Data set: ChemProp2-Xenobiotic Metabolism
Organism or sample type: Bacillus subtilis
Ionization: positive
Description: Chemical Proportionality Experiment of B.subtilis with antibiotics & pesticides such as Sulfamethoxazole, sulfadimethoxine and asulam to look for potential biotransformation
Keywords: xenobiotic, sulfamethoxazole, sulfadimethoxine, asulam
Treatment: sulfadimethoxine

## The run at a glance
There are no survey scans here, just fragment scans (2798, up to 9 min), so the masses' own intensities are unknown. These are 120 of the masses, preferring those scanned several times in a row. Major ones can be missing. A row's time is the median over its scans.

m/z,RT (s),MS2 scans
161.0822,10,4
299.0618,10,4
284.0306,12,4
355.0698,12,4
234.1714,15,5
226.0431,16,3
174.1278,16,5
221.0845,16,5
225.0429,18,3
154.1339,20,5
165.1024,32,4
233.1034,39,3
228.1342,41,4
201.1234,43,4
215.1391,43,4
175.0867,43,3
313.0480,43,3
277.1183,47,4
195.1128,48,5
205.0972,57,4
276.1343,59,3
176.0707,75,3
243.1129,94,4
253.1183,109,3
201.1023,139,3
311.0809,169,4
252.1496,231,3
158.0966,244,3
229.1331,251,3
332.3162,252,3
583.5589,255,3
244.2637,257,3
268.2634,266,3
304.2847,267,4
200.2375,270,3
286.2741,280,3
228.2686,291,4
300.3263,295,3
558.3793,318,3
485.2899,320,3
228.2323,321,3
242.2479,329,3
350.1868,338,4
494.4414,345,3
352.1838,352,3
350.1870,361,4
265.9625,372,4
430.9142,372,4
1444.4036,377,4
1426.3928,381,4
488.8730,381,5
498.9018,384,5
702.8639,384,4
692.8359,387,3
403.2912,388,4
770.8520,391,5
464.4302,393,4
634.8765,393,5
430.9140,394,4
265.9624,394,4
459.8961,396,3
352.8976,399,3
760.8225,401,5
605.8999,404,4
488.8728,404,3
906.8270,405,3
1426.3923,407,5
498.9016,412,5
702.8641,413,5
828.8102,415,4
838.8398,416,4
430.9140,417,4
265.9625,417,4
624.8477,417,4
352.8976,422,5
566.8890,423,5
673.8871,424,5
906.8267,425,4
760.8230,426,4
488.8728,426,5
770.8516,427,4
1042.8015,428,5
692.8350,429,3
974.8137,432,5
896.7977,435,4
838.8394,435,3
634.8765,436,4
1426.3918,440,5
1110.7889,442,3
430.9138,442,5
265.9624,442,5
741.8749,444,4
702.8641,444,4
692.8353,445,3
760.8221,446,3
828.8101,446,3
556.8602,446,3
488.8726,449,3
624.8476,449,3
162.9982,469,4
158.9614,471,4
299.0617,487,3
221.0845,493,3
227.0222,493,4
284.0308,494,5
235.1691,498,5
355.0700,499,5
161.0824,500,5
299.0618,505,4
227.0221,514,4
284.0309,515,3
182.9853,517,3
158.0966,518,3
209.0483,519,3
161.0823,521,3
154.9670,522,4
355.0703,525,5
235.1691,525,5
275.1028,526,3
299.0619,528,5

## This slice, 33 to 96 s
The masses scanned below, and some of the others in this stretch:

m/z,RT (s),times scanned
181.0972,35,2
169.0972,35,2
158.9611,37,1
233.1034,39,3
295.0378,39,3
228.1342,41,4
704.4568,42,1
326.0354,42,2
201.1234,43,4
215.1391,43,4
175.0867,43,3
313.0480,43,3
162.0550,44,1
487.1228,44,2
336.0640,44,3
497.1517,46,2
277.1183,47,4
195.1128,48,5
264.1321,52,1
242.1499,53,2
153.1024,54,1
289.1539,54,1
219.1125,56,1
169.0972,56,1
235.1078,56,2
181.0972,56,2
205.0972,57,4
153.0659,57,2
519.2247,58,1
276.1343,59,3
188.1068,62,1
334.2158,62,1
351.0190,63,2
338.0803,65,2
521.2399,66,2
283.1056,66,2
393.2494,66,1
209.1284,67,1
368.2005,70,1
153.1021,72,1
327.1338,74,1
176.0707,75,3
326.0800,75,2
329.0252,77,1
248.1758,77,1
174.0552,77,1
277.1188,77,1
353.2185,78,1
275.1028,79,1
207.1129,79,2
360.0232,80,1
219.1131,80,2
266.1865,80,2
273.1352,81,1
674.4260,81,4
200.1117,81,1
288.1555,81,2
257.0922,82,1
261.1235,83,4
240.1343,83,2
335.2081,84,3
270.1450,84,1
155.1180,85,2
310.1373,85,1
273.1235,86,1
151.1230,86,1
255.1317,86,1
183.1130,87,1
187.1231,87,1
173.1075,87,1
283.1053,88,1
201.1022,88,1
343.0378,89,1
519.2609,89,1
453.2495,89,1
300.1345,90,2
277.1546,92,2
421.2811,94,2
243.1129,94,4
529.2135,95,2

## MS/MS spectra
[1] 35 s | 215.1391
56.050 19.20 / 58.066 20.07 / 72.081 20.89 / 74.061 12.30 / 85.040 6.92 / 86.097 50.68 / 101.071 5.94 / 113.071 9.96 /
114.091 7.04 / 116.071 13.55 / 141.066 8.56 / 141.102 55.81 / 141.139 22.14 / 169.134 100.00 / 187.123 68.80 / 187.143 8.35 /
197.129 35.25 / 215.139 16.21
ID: C10H19N2O3+; most likely C10H18N2O3 as [M+H]+. No structure assigned. Confidence 0.96.
Assigned peaks: 215.139 C10H19N2O3+ (precursor); 197.129 C10H17N2O2+ loss of H2O; 169.134 C9H17N2O+ loss of CH2O2; 141.139 C8H17N2+ loss of C2H2O3; 141.102 C7H13N2O+ loss of C3H6O2; 141.066 C6H9N2O2+ loss of C4H10O; 116.071 C5H10NO2+ loss of C5H9NO; 114.091 C6H12NO+; 113.071 C5H9N2O+; 101.071 C4H9N2O+; 86.097 C5H12N+; 85.040 C3H5N2O+; 74.061 C3H8NO+; 72.081 C4H10N+; 58.066 C3H8N+; 56.050 C3H6N+
Possible structures for C10H18N2O3 [M+H]+ (probability): CC(C)CC1NC(=O)C(C(C)O)NC1=O 16%; 3-butan-2-yl-6-(1-hydroxyethyl)piperazine-2,5-dione, CCC(C)C1NC(=O)C(C(C)O)NC1=O (in silico) 10%; none of these 74%

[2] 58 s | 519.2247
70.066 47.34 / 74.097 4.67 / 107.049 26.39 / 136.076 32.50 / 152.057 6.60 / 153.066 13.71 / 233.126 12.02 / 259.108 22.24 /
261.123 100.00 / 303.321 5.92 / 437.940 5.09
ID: C28H31N4O6+; most likely C28H30N4O6 as [M+H]+. No structure assigned. Confidence 0.91. Likely class: Carboxylic acids and derivatives.
Assigned peaks: 261.123 C14H17N2O3+; 259.108 C14H15N2O3+; 153.066 C7H9N2O2+; 136.076 C8H10NO+; 107.049 C7H7O+; 74.097 C4H12N+; 70.066 C4H8N+

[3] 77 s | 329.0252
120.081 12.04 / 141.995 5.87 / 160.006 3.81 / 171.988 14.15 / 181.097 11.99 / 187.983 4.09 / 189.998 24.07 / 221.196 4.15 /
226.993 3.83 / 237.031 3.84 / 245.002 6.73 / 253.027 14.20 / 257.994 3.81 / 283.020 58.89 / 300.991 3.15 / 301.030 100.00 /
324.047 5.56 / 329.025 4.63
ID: Losses from the precursor: CO to 301.030, CH2O2 to 283.020. Ranked ion formulas (unconfirmed): C11H9N2O10+, score 0.94. The first would be C11H8N2O10 as [M+H]+. Assuming C11H9N2O10+: peaks explained: 301.030 C10H9N2O9+, 283.020 C10H7N2O8+, 189.998 C5H4NO7+.

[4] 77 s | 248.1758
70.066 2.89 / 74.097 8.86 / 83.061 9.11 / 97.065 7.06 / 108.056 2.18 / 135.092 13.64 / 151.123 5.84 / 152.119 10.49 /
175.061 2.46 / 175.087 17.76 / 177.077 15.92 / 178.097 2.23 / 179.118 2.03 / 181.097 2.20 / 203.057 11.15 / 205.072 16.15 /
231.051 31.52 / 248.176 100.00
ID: Low-mass fragments fit 152.119 C8H14N3+, 151.123 C9H15N2+, 135.092 C8H11N2+, 108.056 C5H6N3+, 97.065 C6H9O+, 83.061 C4H7N2+.

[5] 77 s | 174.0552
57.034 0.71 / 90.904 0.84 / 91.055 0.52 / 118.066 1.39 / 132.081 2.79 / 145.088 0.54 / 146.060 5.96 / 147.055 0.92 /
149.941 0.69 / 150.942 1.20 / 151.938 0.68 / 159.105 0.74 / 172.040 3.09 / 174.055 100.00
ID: Ion formula probably C10H8NO2+.

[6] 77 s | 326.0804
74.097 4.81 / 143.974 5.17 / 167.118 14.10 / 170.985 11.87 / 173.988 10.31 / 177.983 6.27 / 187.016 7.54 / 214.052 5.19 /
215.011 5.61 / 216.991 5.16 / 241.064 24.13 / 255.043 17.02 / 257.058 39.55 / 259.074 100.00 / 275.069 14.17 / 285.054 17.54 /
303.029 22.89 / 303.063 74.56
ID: Likely iron adduct ion: FeC12H20N3O4+. Confidence 0.77.

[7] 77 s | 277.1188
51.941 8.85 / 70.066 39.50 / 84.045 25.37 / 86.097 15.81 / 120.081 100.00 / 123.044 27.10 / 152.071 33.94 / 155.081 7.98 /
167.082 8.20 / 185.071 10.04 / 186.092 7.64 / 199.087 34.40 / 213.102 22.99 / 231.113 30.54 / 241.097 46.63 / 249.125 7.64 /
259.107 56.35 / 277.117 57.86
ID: Losses from the precursor: 2 H2O to 241.097, CH2O2 to 231.113, CH2O2 + H2O to 213.102. Low-mass fragments fit 167.082 C8H11N2O2+, 152.071 C8H10NO2+, 123.044 C7H7O2+, 120.081 C8H10N+, 86.097 C5H12N+, 84.045 C4H6NO+. Possible markers: 120.081 (phenylalanine immonium), 86.097 (leucine or isoleucine immonium), 84.045 (glutamate or glutamine fragment).

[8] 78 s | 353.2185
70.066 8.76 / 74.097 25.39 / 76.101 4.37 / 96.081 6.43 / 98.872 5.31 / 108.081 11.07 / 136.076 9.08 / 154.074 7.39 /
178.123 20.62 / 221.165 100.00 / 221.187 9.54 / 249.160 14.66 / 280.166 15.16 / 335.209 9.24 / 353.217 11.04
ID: Ion formula probably C17H29N4O4+. Confidence 0.57.
Assigned peaks: 353.217 C17H29N4O4+ (precursor); 335.209 C17H27N4O3+ loss of H2O; 280.166 C14H22N3O3+ loss of C3H7NO; 249.160 C14H21N2O2+; 221.165 C13H21N2O+; 178.123 C11H16NO+; 136.076 C8H10NO+; 108.081 C7H10N+; 96.081 C6H10N+; 74.097 C4H12N+; 70.066 C4H8N+

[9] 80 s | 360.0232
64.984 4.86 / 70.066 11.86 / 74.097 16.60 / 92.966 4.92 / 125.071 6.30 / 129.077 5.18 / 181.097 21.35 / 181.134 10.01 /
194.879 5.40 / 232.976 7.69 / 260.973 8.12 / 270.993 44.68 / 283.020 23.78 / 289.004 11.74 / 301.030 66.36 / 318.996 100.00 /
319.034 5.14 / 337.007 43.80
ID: Low-mass fragments fit 125.071 C6H9N2O+, 74.097 C4H12N+, 70.066 C4H8N+.

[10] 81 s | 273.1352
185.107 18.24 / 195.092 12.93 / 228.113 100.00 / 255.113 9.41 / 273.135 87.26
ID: Losses from the precursor: CH3NO to 228.113. Ranked ion formulas (unconfirmed): C14H17N4O2+, score 0.30.

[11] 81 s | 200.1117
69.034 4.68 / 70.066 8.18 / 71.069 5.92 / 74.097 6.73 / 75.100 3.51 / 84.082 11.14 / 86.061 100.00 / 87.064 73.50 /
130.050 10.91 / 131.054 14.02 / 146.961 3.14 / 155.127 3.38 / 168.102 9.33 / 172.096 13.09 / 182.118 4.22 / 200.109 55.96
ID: Low-mass fragments fit 86.061 C4H8NO+, 74.097 C4H12N+.

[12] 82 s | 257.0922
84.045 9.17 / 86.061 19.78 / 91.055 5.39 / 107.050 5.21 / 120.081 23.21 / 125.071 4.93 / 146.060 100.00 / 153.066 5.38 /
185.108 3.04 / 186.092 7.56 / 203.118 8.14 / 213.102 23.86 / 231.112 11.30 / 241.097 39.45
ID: Ion formula probably C14H13N2O3+. Confidence 0.56.
Assigned peaks: 213.102 C13H13N2O+ loss of CO2; 186.092 C12H12NO+ loss of C2HNO2; 153.066 C7H9N2O2+; 146.060 C9H8NO+; 125.071 C6H9N2O+; 120.081 C8H10N+; 107.050 C7H7O+; 91.055 C7H7+; 86.061 C4H8NO+; 84.045 C4H6NO+

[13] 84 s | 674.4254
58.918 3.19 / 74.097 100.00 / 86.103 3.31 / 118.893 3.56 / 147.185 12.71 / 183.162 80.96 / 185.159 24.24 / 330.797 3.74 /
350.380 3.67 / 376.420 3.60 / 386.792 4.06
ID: Low-mass fragments fit 74.097 C4H12N+. Ranked ion formulas (unconfirmed): C38H60NO9+, score 0.11.

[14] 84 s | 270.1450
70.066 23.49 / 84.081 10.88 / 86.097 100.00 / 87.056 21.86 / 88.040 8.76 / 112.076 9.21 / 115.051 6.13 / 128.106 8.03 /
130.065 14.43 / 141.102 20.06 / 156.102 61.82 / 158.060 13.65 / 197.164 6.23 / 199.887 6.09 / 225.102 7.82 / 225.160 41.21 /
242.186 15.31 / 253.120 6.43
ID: Ion formula probably C12H20N3O4+. Confidence 0.51.
Assigned peaks: 158.060 C10H8NO+; 156.102 C8H14NO2+; 141.102 C7H13N2O+; 130.065 C9H8N+; 128.106 C7H14NO+; 115.051 C4H7N2O2+; 112.076 C6H10NO+; 88.040 C3H6NO2+; 87.056 C3H7N2O+; 86.097 C5H12N+; 84.081 C5H10N+; 70.066 C4H8N+

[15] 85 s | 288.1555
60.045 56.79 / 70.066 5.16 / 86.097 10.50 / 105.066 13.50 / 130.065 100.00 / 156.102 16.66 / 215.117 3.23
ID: Ion formula probably C12H22N3O5+. This ion alone may not settle the call. Confidence 0.75.
Assigned peaks: 156.102 C8H14NO2+; 130.065 C9H8N+; 105.066 C3H9N2O2+; 86.097 C5H12N+; 70.066 C4H8N+; 60.045 C2H6NO+

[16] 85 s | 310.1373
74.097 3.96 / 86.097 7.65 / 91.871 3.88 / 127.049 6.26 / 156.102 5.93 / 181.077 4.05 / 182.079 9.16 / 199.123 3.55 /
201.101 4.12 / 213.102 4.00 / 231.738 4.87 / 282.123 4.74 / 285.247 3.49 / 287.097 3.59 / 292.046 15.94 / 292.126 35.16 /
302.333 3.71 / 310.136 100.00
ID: Ion formula C12H21N3NaO5+; adduct and structure open. A better scan would help confirm this.

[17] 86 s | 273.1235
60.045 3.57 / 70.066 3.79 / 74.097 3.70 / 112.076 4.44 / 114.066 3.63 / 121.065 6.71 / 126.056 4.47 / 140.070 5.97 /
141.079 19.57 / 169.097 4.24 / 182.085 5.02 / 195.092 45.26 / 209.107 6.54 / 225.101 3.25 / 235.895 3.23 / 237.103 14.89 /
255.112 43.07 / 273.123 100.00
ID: Ion formula probably C15H17N2O3+. Confidence 0.61.
Assigned peaks: 273.123 C15H17N2O3+ (precursor); 237.103 C15H13N2O+ loss of 2 H2O; 209.107 C14H13N2+ loss of CH2O2 + H2O; 195.092 C13H11N2+ loss of C2H6O3; 182.085 C12H10N2+•; 169.097 C8H13N2O2+; 140.070 C7H10NO2+; 126.056 C6H8NO2+; 121.065 C8H9O+; 112.076 C6H10NO+; 70.066 C4H8N+; 60.045 C2H6NO+
Possible structures for C15H16N2O3 [M+H]+ (probability): 4-(9H-Pyrido[3,4-b]indol-1-yl)-1,2,4-butanetriol, OCC(O)CC(O)c1nccc2c1[nH]c1ccccc12 41%; none of these 59%

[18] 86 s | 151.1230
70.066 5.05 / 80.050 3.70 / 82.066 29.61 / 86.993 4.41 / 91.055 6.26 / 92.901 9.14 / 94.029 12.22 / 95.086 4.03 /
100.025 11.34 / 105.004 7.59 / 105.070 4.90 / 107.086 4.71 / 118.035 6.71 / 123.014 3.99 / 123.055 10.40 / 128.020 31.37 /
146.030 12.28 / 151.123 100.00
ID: Ion formula C9H15N2+; adduct and structure open. Possibly formed in the source.

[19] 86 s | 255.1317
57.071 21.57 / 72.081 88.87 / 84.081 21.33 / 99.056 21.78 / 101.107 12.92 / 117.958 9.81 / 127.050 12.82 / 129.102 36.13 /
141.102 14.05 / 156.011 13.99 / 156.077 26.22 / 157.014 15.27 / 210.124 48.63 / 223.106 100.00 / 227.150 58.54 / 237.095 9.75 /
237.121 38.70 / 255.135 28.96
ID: Losses from the precursor: H2O to 237.121, CH4O to 223.106. Low-mass fragments fit 141.102 C7H13N2O+, 129.102 C6H13N2O+, 101.107 C5H13N2+, 84.081 C5H10N+. Possible markers: 84.081 (lysine or pipecolate immonium).

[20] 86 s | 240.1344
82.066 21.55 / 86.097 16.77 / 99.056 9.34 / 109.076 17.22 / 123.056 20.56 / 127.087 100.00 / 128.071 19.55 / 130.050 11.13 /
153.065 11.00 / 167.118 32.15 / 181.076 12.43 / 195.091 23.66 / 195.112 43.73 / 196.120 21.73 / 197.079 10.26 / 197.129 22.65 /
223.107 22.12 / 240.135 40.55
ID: Ion formula probably C11H18N3O3+. Confidence 0.79.
Assigned peaks: 240.135 C11H18N3O3+ (precursor); 223.107 C11H15N2O3+ loss of NH3; 197.129 C10H17N2O2+ loss of HNCO; 197.079 C8H11N3O3+•; 196.120 C10H16N2O2+•; 195.112 C10H15N2O2+ loss of CH3NO; 167.118 C9H15N2O+ loss of C2H3NO2; 153.065 C7H9N2O2+ loss of C4H9NO; 130.050 C5H8NO3+; 128.071 C6H10NO2+; 127.087 C6H11N2O+; 123.056 C6H7N2O+; 109.076 C6H9N2+; 99.056 C4H7N2O+; 86.097 C5H12N+; 82.066 C5H8N+

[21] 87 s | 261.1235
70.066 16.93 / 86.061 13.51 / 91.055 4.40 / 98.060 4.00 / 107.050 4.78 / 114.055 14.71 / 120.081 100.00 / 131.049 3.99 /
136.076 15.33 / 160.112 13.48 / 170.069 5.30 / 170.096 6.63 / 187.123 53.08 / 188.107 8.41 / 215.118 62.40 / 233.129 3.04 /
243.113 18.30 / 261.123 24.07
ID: [M+H]+ of C14H16N2O3; probably cyclo(-L-Phe-D-6-Hyp), O=C1C(Cc2ccccc2)N=C(O)C2(O)CCCN12 or a near isomer. Confidence 0.72. Likely class: Carboxylic acids and derivatives.
Assigned peaks: 261.123 C14H17N2O3+ (precursor); 243.113 C14H15N2O2+ loss of H2O; 215.118 C13H15N2O+ loss of CH2O2; 188.107 C12H14NO+ loss of C2H3NO2; 187.123 C12H15N2+ loss of C2H2O3; 170.096 C12H12N+ loss of C2H5NO3; 160.112 C11H14N+; 136.076 C8H10NO+; 120.081 C8H10N+; 114.055 C5H8NO2+; 107.050 C7H7O+; 91.055 C7H7+; 86.061 C4H8NO+; 70.066 C4H8N+

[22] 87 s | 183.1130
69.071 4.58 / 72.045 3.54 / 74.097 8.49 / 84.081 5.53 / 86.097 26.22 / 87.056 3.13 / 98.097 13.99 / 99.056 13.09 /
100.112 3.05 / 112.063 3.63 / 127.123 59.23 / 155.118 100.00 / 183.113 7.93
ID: Ion formula C9H15N2O2+; adduct and structure open. Confidence 0.97. Likely class: Carboxylic acids and derivatives.
Assigned peaks: 183.113 C9H15N2O2+ (precursor); 155.118 C8H15N2O+ loss of CO; 127.123 C7H15N2+ loss of C2O2; 99.056 C4H7N2O+ loss of C5H8O; 98.097 C6H12N+ loss of C3H3NO2; 86.097 C5H12N+ loss of C4H3NO2; 84.081 C5H10N+ loss of C4H5NO2; 74.097 C4H12N+; 69.071 C5H9+
Possible structures for C9H14N2O2 [M+H]+ (probability): Cyclo(dehydroala-Leu), C=C1NC(=O)C(CC(C)C)NC1=O 22%; Cyclo-(dehydroAla-Ile), C=C1NC(=O)C(C(C)CC)NC1=O 4%; none of these 74%

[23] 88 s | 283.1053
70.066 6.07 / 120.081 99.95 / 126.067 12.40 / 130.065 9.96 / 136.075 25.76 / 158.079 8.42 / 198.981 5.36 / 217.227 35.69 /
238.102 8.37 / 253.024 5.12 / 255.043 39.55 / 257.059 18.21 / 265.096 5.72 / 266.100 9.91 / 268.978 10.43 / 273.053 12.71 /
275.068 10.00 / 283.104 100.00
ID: Low-mass fragments fit 130.065 C9H8N+, 126.067 C5H8N3O+, 120.081 C8H10N+, 70.066 C4H8N+. Possible markers: 120.081 (phenylalanine immonium).

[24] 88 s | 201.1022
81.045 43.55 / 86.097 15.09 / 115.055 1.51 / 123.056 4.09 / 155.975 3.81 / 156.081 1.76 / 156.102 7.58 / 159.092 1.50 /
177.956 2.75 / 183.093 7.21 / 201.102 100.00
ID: C12H13N2O+; most likely C12H12N2O as [M+H]+. No structure assigned. Confidence 0.85.
Assigned peaks: 201.102 C12H13N2O+ (precursor); 156.081 C11H10N+ loss of CH3NO; 123.056 C6H7N2O+ loss of C6H6; 81.045 C4H5N2+
Possible structures for C12H12N2O [M+H]+ (probability): O=C(CCc1cnc[nH]1)c1ccccc1 (in silico) 16%; none of these 84%

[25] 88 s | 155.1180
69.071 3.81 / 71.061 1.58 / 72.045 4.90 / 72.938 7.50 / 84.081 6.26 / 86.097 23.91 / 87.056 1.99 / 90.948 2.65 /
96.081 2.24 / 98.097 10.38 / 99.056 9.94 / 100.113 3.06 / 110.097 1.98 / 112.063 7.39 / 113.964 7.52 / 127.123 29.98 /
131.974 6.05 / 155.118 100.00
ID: C8H15N2O+; most likely C8H14N2O as [M+H]+. No structure assigned. Confidence 0.75.
Assigned peaks: 155.118 C8H15N2O+ (precursor); 127.123 C7H15N2+ loss of CO; 110.097 C7H12N+ loss of CH3NO; 100.113 C6H14N+ loss of C2HNO; 99.056 C4H7N2O+ loss of C4H8; 98.097 C6H12N+ loss of C2H3NO; 96.081 C6H10N+ loss of C2H5NO; 87.056 C3H7N2O+ loss of C5H8; 86.097 C5H12N+ loss of C3H3NO; 84.081 C5H10N+ loss of C3H5NO; 72.045 C3H6NO+ loss of C5H9N; 71.061 C3H7N2+ loss of C5H8O; 69.071 C5H9+ loss of C3H6N2O

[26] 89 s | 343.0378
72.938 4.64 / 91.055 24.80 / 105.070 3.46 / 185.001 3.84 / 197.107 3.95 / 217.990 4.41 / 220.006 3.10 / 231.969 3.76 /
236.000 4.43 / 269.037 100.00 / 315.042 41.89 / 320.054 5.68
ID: Losses from the precursor: CO to 315.042, C2H2O3 to 269.037. Low-mass fragments fit 91.055 C7H7+. Possible markers: 91.055 (benzyl or tropylium).

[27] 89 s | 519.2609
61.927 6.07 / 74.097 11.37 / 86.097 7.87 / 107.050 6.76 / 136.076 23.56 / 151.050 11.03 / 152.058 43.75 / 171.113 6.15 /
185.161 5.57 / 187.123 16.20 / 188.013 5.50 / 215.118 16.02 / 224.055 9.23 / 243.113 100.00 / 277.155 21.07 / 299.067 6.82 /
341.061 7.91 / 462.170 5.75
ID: Ion formula probably C29H35N4O5+. Confidence 0.51.
Assigned peaks: 299.067 C15H11N2O5+; 277.155 C15H21N2O3+; 243.113 C14H15N2O2+; 224.055 C10H10NO5+; 215.118 C13H15N2O+; 187.123 C12H15N2+; 171.113 C8H15N2O2+; 152.058 C7H8N2O2+•; 151.050 C7H7N2O2+; 136.076 C8H10NO+; 107.050 C7H7O+; 86.097 C5H12N+; 74.097 C4H12N+

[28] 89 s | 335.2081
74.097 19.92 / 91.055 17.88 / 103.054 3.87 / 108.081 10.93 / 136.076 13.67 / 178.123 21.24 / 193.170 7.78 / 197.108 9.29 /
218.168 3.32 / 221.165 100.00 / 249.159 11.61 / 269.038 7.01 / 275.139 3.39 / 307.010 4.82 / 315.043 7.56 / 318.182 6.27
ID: Ion formula probably C17H27N4O3+. Confidence 0.76.
Assigned peaks: 318.182 C17H24N3O3+ loss of NH3; 249.159 C14H21N2O2+ loss of C3H6N2O; 221.165 C13H21N2O+; 193.170 C12H21N2+; 178.123 C11H16NO+; 136.076 C8H10NO+; 108.081 C7H10N+; 91.055 C7H7+; 74.097 C4H12N+

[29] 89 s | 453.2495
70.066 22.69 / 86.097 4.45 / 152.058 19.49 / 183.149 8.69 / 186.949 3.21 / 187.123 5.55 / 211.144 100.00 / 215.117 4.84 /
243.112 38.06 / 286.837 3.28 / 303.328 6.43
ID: Ion formula probably C25H33N4O4+. Confidence 0.77.
Assigned peaks: 243.112 C14H15N2O2+; 215.117 C13H15N2O+; 211.144 C11H19N2O2+; 187.123 C12H15N2+; 152.058 C7H8N2O2+•; 86.097 C5H12N+; 70.066 C4H8N+

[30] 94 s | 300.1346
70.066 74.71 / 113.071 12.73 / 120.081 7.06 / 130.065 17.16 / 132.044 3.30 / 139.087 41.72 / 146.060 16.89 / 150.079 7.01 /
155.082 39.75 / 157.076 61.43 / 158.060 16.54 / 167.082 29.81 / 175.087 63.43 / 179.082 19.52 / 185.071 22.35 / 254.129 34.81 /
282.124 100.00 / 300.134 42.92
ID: Tentatively O=C1C2CC3(O)c4ccccc4NC3N2C(=O)C2CCCN12 or a related isomer (C16H17N3O3, [M+H]+). Confidence 0.53. Likely class: Indoles and derivatives.
Assigned peaks: 300.134 C16H18N3O3+ (precursor); 282.124 C16H16N3O2+ loss of H2O; 254.129 C15H16N3O+ loss of CH2O2; 185.071 C11H9N2O+; 179.082 C9H11N2O2+; 175.087 C10H11N2O+; 167.082 C8H11N2O2+; 158.060 C10H8NO+; 157.076 C10H9N2+; 155.082 C7H11N2O2+; 146.060 C9H8NO+; 139.087 C7H11N2O+; 130.065 C9H8N+; 120.081 C8H10N+; 113.071 C5H9N2O+; 70.066 C4H8N+

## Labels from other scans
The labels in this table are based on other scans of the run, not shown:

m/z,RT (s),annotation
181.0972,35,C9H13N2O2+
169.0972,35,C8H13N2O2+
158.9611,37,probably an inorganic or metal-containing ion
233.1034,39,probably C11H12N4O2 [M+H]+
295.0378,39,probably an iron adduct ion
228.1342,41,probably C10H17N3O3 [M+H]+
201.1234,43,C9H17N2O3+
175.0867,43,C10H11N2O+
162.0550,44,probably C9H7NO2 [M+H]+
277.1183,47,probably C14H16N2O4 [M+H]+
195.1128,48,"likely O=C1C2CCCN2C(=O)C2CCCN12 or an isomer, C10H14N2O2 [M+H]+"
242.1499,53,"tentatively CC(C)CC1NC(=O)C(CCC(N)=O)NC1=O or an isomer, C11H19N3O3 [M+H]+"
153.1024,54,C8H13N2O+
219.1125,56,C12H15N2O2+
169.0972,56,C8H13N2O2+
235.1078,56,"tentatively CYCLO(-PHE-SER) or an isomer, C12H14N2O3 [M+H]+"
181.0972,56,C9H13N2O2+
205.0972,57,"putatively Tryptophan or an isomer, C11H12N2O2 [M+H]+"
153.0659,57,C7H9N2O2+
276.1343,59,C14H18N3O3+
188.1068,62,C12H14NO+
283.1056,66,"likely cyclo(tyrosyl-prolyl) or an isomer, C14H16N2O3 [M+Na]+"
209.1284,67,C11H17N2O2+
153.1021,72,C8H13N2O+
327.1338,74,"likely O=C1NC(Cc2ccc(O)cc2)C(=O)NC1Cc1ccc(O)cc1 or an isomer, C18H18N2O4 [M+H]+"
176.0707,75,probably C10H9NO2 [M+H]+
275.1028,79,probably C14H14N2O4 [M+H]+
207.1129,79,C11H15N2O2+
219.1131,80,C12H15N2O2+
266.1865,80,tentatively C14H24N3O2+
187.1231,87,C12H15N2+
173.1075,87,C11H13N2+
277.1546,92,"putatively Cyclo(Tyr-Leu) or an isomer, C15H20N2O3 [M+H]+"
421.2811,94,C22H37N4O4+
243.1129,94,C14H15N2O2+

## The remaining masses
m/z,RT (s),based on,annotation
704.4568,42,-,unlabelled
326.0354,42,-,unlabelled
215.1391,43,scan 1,probably C10H18N2O3 [M+H]+
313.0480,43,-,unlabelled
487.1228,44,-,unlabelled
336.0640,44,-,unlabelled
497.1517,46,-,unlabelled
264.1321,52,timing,probably [M+Na]+ of the molecule that gives 242.1499 (tentatively CC(C)CC1NC(=O)C(CCC(N)=O)NC1=O or an isomer)
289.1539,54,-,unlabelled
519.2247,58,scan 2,probably C28H30N4O6 [M+H]+
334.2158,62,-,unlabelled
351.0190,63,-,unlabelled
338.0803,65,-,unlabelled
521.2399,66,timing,probably [2M+H]+ of the molecule that gives 283.1056 (likely cyclo(tyrosyl-prolyl) or an isomer)
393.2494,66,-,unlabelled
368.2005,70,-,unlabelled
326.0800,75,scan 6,probably an iron adduct ion
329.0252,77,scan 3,unlabelled
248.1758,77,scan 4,unlabelled
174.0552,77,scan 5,tentatively C10H8NO2+
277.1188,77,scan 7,unlabelled
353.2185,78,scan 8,tentatively C17H29N4O4+
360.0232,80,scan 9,unlabelled
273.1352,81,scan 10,unlabelled
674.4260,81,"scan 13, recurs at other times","unlabelled (perhaps background, or a peak's tail)"
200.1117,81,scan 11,unlabelled
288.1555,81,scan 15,tentatively C12H22N3O5+
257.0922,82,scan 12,tentatively C14H13N2O3+
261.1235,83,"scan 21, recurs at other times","likely cyclo(-L-Phe-D-6-Hyp) or an isomer, C14H16N2O3 [M+H]+ (perhaps background, or a peak's tail)"
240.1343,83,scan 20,tentatively C11H18N3O3+
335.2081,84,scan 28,tentatively C17H27N4O3+
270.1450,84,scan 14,tentatively C12H20N3O4+
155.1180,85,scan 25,probably C8H14N2O [M+H]+
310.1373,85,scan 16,probably C12H21N3NaO5+
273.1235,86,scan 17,tentatively C15H17N2O3+
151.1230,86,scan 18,probably C9H15N2+
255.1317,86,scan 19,unlabelled
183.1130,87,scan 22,C9H15N2O2+
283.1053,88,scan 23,unlabelled
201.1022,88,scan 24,probably C12H12N2O [M+H]+
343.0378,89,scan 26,unlabelled
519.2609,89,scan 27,tentatively C29H35N4O5+
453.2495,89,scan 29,tentatively C25H33N4O4+
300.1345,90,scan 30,"tentatively O=C1C2CC3(O)c4ccccc4NC3N2C(=O)C2CCCN12 or an isomer, C16H17N3O3 [M+H]+"
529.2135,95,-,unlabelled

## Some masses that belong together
- At 53 s, 2 masses probably come from one molecule, tentatively CC(C)CC1NC(=O)C(CCC(N)=O)NC1=O or an isomer (C11H19N3O3): 242.1499 [M+H]+ and 264.1321 [M+Na]+.
- At 66 s, 2 masses probably come from one molecule, likely cyclo(tyrosyl-prolyl) or an isomer (C14H16N2O3): 283.1056 [M+Na]+ and 521.2399 [2M+H]+.